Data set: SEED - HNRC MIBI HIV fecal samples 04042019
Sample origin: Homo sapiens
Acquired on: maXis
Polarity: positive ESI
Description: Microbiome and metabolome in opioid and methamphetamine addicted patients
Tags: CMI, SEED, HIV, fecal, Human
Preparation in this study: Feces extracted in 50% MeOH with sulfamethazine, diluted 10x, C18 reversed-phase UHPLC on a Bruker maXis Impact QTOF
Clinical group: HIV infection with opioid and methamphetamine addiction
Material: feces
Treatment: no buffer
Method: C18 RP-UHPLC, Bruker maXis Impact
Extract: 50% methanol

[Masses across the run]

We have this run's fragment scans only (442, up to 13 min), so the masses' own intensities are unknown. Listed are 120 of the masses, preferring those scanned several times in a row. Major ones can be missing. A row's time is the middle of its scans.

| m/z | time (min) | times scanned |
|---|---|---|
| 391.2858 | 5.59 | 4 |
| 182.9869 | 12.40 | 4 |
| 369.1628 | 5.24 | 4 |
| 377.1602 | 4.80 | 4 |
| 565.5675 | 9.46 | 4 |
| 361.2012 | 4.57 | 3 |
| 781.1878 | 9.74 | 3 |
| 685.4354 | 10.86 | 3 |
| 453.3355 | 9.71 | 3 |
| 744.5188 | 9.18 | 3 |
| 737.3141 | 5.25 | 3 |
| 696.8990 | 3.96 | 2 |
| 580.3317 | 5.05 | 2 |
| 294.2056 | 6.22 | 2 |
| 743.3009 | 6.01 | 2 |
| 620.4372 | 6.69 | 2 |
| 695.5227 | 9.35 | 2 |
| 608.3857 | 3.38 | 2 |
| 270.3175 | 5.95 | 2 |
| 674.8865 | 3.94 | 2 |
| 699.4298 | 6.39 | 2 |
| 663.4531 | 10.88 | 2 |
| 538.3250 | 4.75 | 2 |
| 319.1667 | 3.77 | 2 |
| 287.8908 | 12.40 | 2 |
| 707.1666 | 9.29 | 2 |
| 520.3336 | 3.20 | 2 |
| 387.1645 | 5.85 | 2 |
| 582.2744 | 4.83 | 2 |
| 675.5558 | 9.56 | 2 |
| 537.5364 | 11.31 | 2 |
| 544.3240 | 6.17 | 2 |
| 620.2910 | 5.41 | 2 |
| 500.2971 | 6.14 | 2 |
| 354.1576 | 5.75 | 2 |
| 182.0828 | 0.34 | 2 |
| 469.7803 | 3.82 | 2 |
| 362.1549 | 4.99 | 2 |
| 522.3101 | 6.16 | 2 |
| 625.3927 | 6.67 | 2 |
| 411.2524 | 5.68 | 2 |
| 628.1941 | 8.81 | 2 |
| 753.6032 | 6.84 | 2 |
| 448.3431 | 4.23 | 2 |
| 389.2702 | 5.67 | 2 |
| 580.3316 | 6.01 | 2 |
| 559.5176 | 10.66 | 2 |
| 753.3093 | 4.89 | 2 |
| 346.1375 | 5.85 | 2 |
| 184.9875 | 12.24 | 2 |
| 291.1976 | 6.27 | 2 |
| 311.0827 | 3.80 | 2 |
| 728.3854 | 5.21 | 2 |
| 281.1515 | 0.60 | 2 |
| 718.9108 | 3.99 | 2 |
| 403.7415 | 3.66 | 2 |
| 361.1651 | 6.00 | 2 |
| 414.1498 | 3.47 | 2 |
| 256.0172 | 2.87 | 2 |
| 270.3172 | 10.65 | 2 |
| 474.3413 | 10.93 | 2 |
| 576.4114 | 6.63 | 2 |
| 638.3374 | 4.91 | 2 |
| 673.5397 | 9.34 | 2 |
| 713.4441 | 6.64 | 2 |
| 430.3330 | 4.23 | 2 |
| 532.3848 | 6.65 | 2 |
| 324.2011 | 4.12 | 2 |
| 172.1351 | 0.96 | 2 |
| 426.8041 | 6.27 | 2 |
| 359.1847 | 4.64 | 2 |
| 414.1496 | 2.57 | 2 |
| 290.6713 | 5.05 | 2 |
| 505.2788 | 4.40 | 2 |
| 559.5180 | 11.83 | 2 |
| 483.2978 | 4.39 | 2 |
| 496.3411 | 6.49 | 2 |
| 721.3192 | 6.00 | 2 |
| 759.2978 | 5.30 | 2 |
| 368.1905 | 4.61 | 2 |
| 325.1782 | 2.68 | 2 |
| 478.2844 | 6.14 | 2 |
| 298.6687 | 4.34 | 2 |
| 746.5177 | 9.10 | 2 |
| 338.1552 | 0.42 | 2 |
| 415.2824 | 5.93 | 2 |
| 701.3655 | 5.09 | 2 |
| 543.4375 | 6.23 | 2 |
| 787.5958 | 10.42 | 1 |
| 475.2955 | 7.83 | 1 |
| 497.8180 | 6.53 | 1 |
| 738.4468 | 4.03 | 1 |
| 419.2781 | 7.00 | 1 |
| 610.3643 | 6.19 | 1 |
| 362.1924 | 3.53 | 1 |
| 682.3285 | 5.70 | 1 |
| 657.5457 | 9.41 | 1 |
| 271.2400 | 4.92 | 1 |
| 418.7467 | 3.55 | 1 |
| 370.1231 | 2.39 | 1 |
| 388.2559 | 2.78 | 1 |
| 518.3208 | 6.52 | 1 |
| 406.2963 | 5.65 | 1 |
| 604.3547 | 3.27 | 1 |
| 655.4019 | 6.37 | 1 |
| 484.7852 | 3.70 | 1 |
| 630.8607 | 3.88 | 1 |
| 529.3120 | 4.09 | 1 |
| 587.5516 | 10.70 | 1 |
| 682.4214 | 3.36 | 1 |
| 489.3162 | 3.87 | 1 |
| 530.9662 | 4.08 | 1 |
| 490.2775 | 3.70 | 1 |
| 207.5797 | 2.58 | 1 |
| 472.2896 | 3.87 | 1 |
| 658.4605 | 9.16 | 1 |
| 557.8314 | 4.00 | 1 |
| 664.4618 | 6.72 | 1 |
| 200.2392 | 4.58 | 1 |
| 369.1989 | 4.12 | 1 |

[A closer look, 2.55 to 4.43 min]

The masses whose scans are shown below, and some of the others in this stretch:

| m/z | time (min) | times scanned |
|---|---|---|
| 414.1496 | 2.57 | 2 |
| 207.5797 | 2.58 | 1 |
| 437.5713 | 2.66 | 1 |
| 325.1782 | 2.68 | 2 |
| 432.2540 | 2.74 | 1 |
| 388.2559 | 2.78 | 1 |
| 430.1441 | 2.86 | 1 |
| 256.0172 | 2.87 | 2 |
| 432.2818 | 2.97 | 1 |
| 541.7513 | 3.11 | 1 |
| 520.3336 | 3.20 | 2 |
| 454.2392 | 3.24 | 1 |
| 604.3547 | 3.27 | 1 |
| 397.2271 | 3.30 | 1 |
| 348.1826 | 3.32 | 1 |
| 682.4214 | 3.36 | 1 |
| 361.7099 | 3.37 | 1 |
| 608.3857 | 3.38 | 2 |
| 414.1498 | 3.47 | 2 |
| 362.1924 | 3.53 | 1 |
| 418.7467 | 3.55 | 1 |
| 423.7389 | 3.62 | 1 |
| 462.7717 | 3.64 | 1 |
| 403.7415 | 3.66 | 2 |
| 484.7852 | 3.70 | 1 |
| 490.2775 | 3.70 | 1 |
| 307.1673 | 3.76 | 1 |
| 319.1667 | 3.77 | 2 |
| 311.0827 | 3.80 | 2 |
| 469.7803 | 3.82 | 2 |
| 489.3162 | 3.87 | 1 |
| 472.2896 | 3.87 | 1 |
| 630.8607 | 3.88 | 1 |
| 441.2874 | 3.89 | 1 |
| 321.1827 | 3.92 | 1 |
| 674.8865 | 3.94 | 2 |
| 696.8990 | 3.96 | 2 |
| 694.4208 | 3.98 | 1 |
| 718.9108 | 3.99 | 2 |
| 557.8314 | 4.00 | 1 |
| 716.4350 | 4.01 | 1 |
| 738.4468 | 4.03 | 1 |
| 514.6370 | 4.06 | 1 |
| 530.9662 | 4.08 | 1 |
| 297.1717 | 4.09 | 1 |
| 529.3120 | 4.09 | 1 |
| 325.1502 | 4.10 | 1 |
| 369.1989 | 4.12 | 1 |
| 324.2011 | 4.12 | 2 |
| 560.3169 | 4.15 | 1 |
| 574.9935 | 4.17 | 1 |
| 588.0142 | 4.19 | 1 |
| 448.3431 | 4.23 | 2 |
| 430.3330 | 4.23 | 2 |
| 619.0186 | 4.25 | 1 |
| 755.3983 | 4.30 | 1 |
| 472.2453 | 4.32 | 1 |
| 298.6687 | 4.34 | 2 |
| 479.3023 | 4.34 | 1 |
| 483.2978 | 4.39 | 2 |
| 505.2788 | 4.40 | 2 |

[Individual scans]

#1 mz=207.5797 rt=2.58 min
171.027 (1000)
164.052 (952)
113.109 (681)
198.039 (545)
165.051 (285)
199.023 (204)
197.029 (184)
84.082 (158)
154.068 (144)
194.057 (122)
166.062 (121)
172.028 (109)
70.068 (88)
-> Not annotated.

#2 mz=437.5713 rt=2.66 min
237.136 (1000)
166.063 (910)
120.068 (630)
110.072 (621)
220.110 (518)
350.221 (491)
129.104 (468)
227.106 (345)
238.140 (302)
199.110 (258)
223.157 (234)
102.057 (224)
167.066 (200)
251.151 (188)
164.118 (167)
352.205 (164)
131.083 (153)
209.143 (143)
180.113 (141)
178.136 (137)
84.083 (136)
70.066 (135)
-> Small ions: 102.057 C4H8NO2+, 84.083 C5H10N+, 70.066 C4H8N+.

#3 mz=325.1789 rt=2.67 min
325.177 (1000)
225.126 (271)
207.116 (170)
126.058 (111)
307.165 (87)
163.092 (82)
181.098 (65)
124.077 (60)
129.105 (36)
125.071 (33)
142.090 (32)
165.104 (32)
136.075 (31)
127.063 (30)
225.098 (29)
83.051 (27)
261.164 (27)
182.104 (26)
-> Ion formula probably C16H25N2O5+. This scan alone may not settle the call. Confidence 0.68.
Peak assignments: 83.051: C5H7O+ | 124.077: C7H10NO+ | 125.071: C6H9N2O+ | 126.058: C6H8NO2+ | 165.104: C9H13N2O+ | 181.098: C9H13N2O2+ | 207.116: C11H15N2O2+ | 225.126: C11H17N2O3+ | 261.164: C15H21N2O2+ (CH2O2 + H2O lost) | 307.165: C16H23N2O4+ (H2O lost) | 325.177: C16H25N2O5+ precursor

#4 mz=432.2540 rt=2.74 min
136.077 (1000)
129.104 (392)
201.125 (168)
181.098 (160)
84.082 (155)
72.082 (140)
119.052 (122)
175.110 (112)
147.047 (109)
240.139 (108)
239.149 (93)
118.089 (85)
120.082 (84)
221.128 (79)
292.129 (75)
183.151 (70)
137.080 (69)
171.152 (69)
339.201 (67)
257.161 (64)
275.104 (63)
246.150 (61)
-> Small ions: 118.089 C5H12NO2+, 84.082 C5H10N+, 72.082 C4H10N+. Often a marker: 84.082 (lysine or pipecolate immonium); isomers are possible.

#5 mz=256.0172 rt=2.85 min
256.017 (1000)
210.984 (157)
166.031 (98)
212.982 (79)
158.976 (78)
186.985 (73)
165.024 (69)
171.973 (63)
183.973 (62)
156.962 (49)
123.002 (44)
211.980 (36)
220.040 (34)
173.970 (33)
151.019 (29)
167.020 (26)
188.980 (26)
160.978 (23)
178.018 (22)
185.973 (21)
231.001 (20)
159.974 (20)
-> C9H7Cl2N5, seen as [M+H]+; assigned to lamotrigine, Nc1nnc(-c2cccc(Cl)c2Cl)c(N)n1. Confidence 0.97. Class: Benzene and substituted derivatives.
Possible structures for C9H7Cl2N5 [M+H]+ (probability): 97% lamotrigine, Nc1nnc(-c2cccc(Cl)c2Cl)c(N)n1 | 3% not listed
Peak assignments: 159.974: C6H4Cl2N+ (C3H4N4 lost) | 165.024: C8H6ClN2+ (CH2ClN3 lost) | 171.973: C7H4Cl2N+ (C2H4N4 lost) | 178.018: C8H5ClN3+ (CH3ClN2 lost) | 186.985: C7H5Cl2N2+ (C2H3N3 lost) | 211.980: C8H4Cl2N3+ (CH4N2 lost) | 220.040: C9H7ClN5+ (HCl lost) | 256.017: C9H8Cl2N5+ precursor

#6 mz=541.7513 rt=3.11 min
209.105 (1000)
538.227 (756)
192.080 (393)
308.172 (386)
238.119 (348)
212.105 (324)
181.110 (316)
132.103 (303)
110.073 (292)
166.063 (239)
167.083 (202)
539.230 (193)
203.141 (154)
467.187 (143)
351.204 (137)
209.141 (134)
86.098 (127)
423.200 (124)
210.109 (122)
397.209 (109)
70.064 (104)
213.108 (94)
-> Small ions: 86.098 C5H12N+, 70.064 C4H8N+.

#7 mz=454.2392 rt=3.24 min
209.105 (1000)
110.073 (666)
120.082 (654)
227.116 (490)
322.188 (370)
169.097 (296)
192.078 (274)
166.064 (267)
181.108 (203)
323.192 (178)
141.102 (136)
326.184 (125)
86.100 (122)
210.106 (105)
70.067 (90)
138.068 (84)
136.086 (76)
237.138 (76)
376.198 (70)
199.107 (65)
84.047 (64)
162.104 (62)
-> Small ions: 84.047 C4H6NO+, 70.067 C4H8N+.

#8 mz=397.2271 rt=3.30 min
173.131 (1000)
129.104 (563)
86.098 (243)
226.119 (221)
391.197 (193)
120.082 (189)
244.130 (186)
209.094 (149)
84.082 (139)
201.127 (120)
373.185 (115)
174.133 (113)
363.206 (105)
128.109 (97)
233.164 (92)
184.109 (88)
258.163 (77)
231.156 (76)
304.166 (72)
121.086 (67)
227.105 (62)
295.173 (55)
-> Small ions: 86.098 C5H12N+, 84.082 C5H10N+. Often a marker: 86.098 (leucine or isoleucine immonium); isomers are possible.

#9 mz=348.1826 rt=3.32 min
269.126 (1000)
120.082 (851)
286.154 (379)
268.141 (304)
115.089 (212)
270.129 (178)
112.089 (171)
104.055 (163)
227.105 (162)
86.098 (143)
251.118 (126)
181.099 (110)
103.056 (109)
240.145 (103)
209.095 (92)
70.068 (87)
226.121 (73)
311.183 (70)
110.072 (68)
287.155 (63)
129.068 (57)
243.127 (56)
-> Small ions: 120.082 C8H10N+, 115.089 C5H11N2O+, 86.098 C5H12N+, 70.068 C4H8N+. Often a marker: 120.082 (phenylalanine immonium); isomers are possible.

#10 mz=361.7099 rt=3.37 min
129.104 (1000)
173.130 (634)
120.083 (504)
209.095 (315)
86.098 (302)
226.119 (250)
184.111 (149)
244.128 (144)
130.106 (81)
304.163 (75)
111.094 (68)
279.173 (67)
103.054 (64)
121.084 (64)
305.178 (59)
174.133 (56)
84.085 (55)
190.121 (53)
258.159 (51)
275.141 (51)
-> Small ions: 111.094 C6H11N2+, 86.098 C5H12N+. Often a marker: 86.098 (leucine or isoleucine immonium); isomers are possible.

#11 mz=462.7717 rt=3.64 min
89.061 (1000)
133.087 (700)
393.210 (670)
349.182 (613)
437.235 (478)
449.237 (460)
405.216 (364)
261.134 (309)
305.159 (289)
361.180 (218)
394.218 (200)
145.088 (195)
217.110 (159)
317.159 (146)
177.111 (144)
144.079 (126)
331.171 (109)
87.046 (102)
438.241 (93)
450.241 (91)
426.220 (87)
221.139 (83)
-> Small ions: 89.061 C4H9O2+, 87.046 C4H7O2+. Often a marker: 89.061 (polyethylene glycol unit); isomers are possible.

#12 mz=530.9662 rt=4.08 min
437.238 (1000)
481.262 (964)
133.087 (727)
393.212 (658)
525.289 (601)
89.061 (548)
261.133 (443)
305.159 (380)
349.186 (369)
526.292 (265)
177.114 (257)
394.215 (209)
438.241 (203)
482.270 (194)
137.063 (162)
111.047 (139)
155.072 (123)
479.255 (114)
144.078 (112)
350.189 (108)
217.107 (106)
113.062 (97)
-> Small ions: 113.062 C6H9O2+, 111.047 C6H7O2+, 89.061 C4H9O2+. Often a marker: 89.061 (polyethylene glycol unit); isomers are possible.

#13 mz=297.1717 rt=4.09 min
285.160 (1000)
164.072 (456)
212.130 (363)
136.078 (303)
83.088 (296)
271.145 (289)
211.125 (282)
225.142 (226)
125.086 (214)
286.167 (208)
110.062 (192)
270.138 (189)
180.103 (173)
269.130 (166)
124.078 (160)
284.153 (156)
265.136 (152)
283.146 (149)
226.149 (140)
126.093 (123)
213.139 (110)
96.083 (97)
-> Small ions: 96.083 C6H10N+, 83.088 C6H11+.

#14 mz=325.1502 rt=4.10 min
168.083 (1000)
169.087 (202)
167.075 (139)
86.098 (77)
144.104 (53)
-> Ion formula probably C17H22N2NaO3+. This ion alone may not settle the call. Confidence 0.67.
Peak assignments: 86.098: C5H12N+ | 144.104: C7H14NO2+ | 168.083: C12H10N+

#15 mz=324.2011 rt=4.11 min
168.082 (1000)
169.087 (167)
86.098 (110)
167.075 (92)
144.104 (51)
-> Formula candidates: C14H30NO7+, score 0.38. Small ions: 86.098 C5H12N+.

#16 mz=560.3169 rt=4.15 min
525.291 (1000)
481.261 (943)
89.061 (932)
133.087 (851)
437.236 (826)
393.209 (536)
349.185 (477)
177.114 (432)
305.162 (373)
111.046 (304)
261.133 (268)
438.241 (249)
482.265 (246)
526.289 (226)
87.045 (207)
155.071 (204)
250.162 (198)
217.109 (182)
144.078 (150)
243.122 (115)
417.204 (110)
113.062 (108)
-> [M+Na]+ of C29H47NO8; a weak lead is Glu-CA, CC(CCC(=O)NC(CCC(=O)O)C(=O)O)C1CCC2C3C(O)CC4CC(O)CCC4(C)C3CC(O)C12C or something close to it. This ion alone may not settle the call. Confidence 0.60.
Peak assignments: 87.045: C4H7O2+ | 111.046: C6H7O2+ | 113.062: C6H9O2+ | 250.162: C18H20N+ | 437.236: C27H33O5+

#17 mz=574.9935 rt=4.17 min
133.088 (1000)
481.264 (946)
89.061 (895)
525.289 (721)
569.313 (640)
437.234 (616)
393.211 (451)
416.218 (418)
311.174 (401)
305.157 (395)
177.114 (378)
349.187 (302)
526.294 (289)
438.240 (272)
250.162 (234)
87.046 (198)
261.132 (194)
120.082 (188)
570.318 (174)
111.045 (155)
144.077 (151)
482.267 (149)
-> Small ions: 89.061 C4H9O2+, 87.046 C4H7O2+. Often a marker: 89.061 (polyethylene glycol unit); isomers are possible.

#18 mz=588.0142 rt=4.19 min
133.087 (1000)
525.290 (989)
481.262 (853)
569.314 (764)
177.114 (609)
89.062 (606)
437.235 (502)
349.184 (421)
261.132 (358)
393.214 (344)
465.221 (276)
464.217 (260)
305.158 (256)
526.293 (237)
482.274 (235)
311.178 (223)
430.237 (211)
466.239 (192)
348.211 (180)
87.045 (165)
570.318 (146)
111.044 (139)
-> Small ions: 89.062 C4H9O2+, 87.045 C4H7O2+. Often a marker: 89.062 (polyethylene glycol unit); isomers are possible.

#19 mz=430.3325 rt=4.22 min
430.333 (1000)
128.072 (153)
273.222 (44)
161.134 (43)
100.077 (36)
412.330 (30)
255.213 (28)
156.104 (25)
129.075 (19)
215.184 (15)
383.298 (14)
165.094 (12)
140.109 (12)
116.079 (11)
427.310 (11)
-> Likely formula C27H43NO3 ([M+H]+, ion C27H44NO3+). Confidence 0.86. Class: Steroids and steroid derivatives.
Peak assignments: 100.077: C5H10NO+ | 128.072: C6H10NO2+ | 140.109: C8H14NO+ | 156.104: C8H14NO2+ | 161.134: C12H17+ | 165.094: C10H13O2+ | 255.213: C19H27+ | 273.222: C19H29O+ | 383.298: C26H39O2+ (CH5NO lost) | 412.330: C27H42NO2+ (H2O lost) | 430.333: C27H44NO3+ precursor

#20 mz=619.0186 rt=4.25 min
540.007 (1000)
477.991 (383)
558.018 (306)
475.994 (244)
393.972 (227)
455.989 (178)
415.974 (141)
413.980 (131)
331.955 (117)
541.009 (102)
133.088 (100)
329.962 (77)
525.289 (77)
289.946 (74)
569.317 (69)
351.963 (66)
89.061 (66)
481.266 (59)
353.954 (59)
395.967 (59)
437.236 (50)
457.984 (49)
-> Likely inorganic or metal-containing ion. Confidence 0.80.

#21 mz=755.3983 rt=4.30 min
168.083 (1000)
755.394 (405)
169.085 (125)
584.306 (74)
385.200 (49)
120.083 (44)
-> Formula candidates: C37H59N2O14+, score 0.10.

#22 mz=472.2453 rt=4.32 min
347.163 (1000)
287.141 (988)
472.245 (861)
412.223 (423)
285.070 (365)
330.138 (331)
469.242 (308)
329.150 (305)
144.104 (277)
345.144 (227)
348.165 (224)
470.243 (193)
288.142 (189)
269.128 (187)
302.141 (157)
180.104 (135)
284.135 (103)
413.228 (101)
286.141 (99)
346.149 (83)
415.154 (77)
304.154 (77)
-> Likely formula C25H33N3O6 ([M+H]+, ion C25H34N3O6+). Confidence 0.87. Class: Tetrapyrroles and derivatives.
Peak assignments: 144.104: C7H14NO2+ | 180.104: C10H14NO2+ | 286.141: C12H20N3O5+ | 287.141: C16H19N2O3+ | 329.150: C18H21N2O4+ | 330.138: C18H20NO5+ | 345.144: C18H21N2O5+ | 347.163: C18H23N2O5+ | 412.223: C23H30N3O4+ (C2H4O2 lost)

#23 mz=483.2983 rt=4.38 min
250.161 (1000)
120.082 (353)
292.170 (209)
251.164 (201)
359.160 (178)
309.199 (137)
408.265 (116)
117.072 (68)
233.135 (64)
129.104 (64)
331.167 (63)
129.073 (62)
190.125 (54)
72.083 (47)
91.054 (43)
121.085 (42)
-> Likely formula C27H38N4O4 ([M+H]+, ion C27H39N4O4+). Confidence 0.77. Class: Carboxylic acids and derivatives.
Peak assignments: 72.083: C4H10N+ | 91.054: C7H7+ | 117.072: C9H9+ | 120.082: C8H10N+ | 129.073: C10H9+ | 129.104: C6H13N2O+ | 190.125: C12H16NO+ | 233.135: C18H17+ | 250.161: C18H20N+ | 331.167: C18H23N2O4+ | 408.265: C25H34N3O2+ (C2H5NO2 lost)

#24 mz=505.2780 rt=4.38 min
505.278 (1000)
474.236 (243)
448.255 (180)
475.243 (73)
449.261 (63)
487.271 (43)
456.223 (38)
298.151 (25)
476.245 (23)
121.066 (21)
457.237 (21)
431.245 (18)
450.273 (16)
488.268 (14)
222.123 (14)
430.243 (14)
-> Appears at about the same time as scan 23, and together they fit one molecule, C27H38N4O4, as [M+H]+ there and [M+Na]+ here. So this ion is probably C27H38N4NaO4+.
Peak assignments: 121.066: C8H9O+ | 222.123: C9H17N3NaO2+ | 430.243: C26H33NNaO3+ (CH5N3O lost) | 448.255: C26H35NNaO4+ (CH3N3 lost) | 450.273: C25H37N3NaO3+ (C2HNO lost) | 474.236: C26H33N3NaO4+ (CH5N lost) | 487.271: C27H36N4NaO3+ (H2O lost) | 505.278: C27H38N4NaO4+ precursor

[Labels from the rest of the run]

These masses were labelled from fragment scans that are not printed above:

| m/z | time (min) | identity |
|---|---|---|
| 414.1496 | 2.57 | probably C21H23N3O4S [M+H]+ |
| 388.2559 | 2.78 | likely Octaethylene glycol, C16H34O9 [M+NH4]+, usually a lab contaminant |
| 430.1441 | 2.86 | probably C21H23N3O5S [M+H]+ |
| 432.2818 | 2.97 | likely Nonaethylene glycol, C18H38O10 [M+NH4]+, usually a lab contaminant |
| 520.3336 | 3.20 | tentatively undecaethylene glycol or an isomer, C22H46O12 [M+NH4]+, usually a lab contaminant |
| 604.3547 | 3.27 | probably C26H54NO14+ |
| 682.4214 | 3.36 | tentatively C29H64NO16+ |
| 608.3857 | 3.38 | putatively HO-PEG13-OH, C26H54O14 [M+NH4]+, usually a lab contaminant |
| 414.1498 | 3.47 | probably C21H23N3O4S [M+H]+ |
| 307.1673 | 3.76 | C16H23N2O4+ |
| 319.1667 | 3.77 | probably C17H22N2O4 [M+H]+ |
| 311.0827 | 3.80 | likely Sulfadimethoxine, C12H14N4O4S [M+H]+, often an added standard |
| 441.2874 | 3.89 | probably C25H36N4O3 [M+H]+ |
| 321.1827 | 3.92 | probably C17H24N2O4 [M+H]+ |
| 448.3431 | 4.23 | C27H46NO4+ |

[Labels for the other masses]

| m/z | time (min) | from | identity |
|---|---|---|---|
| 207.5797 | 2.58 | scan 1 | unknown |
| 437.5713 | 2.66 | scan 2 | unknown |
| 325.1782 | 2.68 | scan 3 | tentatively C16H25N2O5+ |
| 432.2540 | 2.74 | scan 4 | unknown |
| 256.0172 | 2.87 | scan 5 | lamotrigine, C9H7Cl2N5 [M+H]+ |
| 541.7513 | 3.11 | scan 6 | unknown |
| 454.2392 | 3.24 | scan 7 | unknown |
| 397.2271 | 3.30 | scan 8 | unknown |
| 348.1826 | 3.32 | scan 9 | unknown |
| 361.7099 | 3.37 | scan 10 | unknown |
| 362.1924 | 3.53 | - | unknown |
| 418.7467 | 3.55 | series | probably an ethoxylated polymer, one of a series 44.026 Da apart in neutral mass |
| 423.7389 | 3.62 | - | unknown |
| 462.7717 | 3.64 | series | probably an ethoxylated polymer, one of a series 44.026 Da apart in neutral mass |
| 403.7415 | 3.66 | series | probably an ethoxylated polymer, one of a series 44.026 Da apart in neutral mass |
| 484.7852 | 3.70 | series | probably an ethoxylated polymer, one of a series 44.026 Da apart in neutral mass |
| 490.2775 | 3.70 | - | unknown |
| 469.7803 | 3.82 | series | probably an ethoxylated polymer, one of a series 44.026 Da apart in neutral mass |
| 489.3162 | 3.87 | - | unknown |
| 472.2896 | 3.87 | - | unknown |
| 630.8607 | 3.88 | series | probably an ethoxylated polymer, one of a series 44.026 Da apart in neutral mass |
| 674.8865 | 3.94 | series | probably an ethoxylated polymer, one of a series 44.026 Da apart in neutral mass |
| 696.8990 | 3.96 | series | probably an ethoxylated polymer, one of a series 44.026 Da apart in neutral mass |
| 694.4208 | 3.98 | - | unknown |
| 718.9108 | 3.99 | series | probably an ethoxylated polymer, one of a series 44.026 Da apart in neutral mass |
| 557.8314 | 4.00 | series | probably an ethoxylated polymer, one of a series 44.026 Da apart in neutral mass |
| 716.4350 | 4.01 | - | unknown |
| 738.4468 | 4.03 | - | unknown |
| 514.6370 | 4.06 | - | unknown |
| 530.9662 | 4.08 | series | probably an ethoxylated polymer, one of a series 44.026 Da apart in neutral mass |
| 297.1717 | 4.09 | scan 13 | unknown |
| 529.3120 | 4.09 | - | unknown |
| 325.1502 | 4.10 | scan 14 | tentatively C17H22N2NaO3+ |
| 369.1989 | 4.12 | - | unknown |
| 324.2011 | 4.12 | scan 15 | unknown |
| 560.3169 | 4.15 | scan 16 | tentatively Glu-CA or an isomer, C29H47NO8 [M+Na]+, though it lies in a PEG-type series |
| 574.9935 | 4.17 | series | probably an ethoxylated polymer, one of a series 44.026 Da apart in neutral mass |
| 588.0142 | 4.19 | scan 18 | unknown |
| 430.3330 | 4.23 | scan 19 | probably C27H43NO3 [M+H]+ |
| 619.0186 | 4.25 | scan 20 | probably an inorganic or metal-containing ion |
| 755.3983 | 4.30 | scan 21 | unknown |
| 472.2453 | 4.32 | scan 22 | probably C25H33N3O6 [M+H]+ |
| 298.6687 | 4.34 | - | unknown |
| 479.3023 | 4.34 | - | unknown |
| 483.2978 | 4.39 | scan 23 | probably C27H38N4O4 [M+H]+ |
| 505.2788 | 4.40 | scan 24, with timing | probably [M+Na]+ of the molecule that gives 483.2978 (C27H38N4O4) |

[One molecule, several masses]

- At 4.39 min, 2 masses probably come from one molecule, C27H38N4O4: 483.2978 [M+H]+ and 505.2788 [M+Na]+.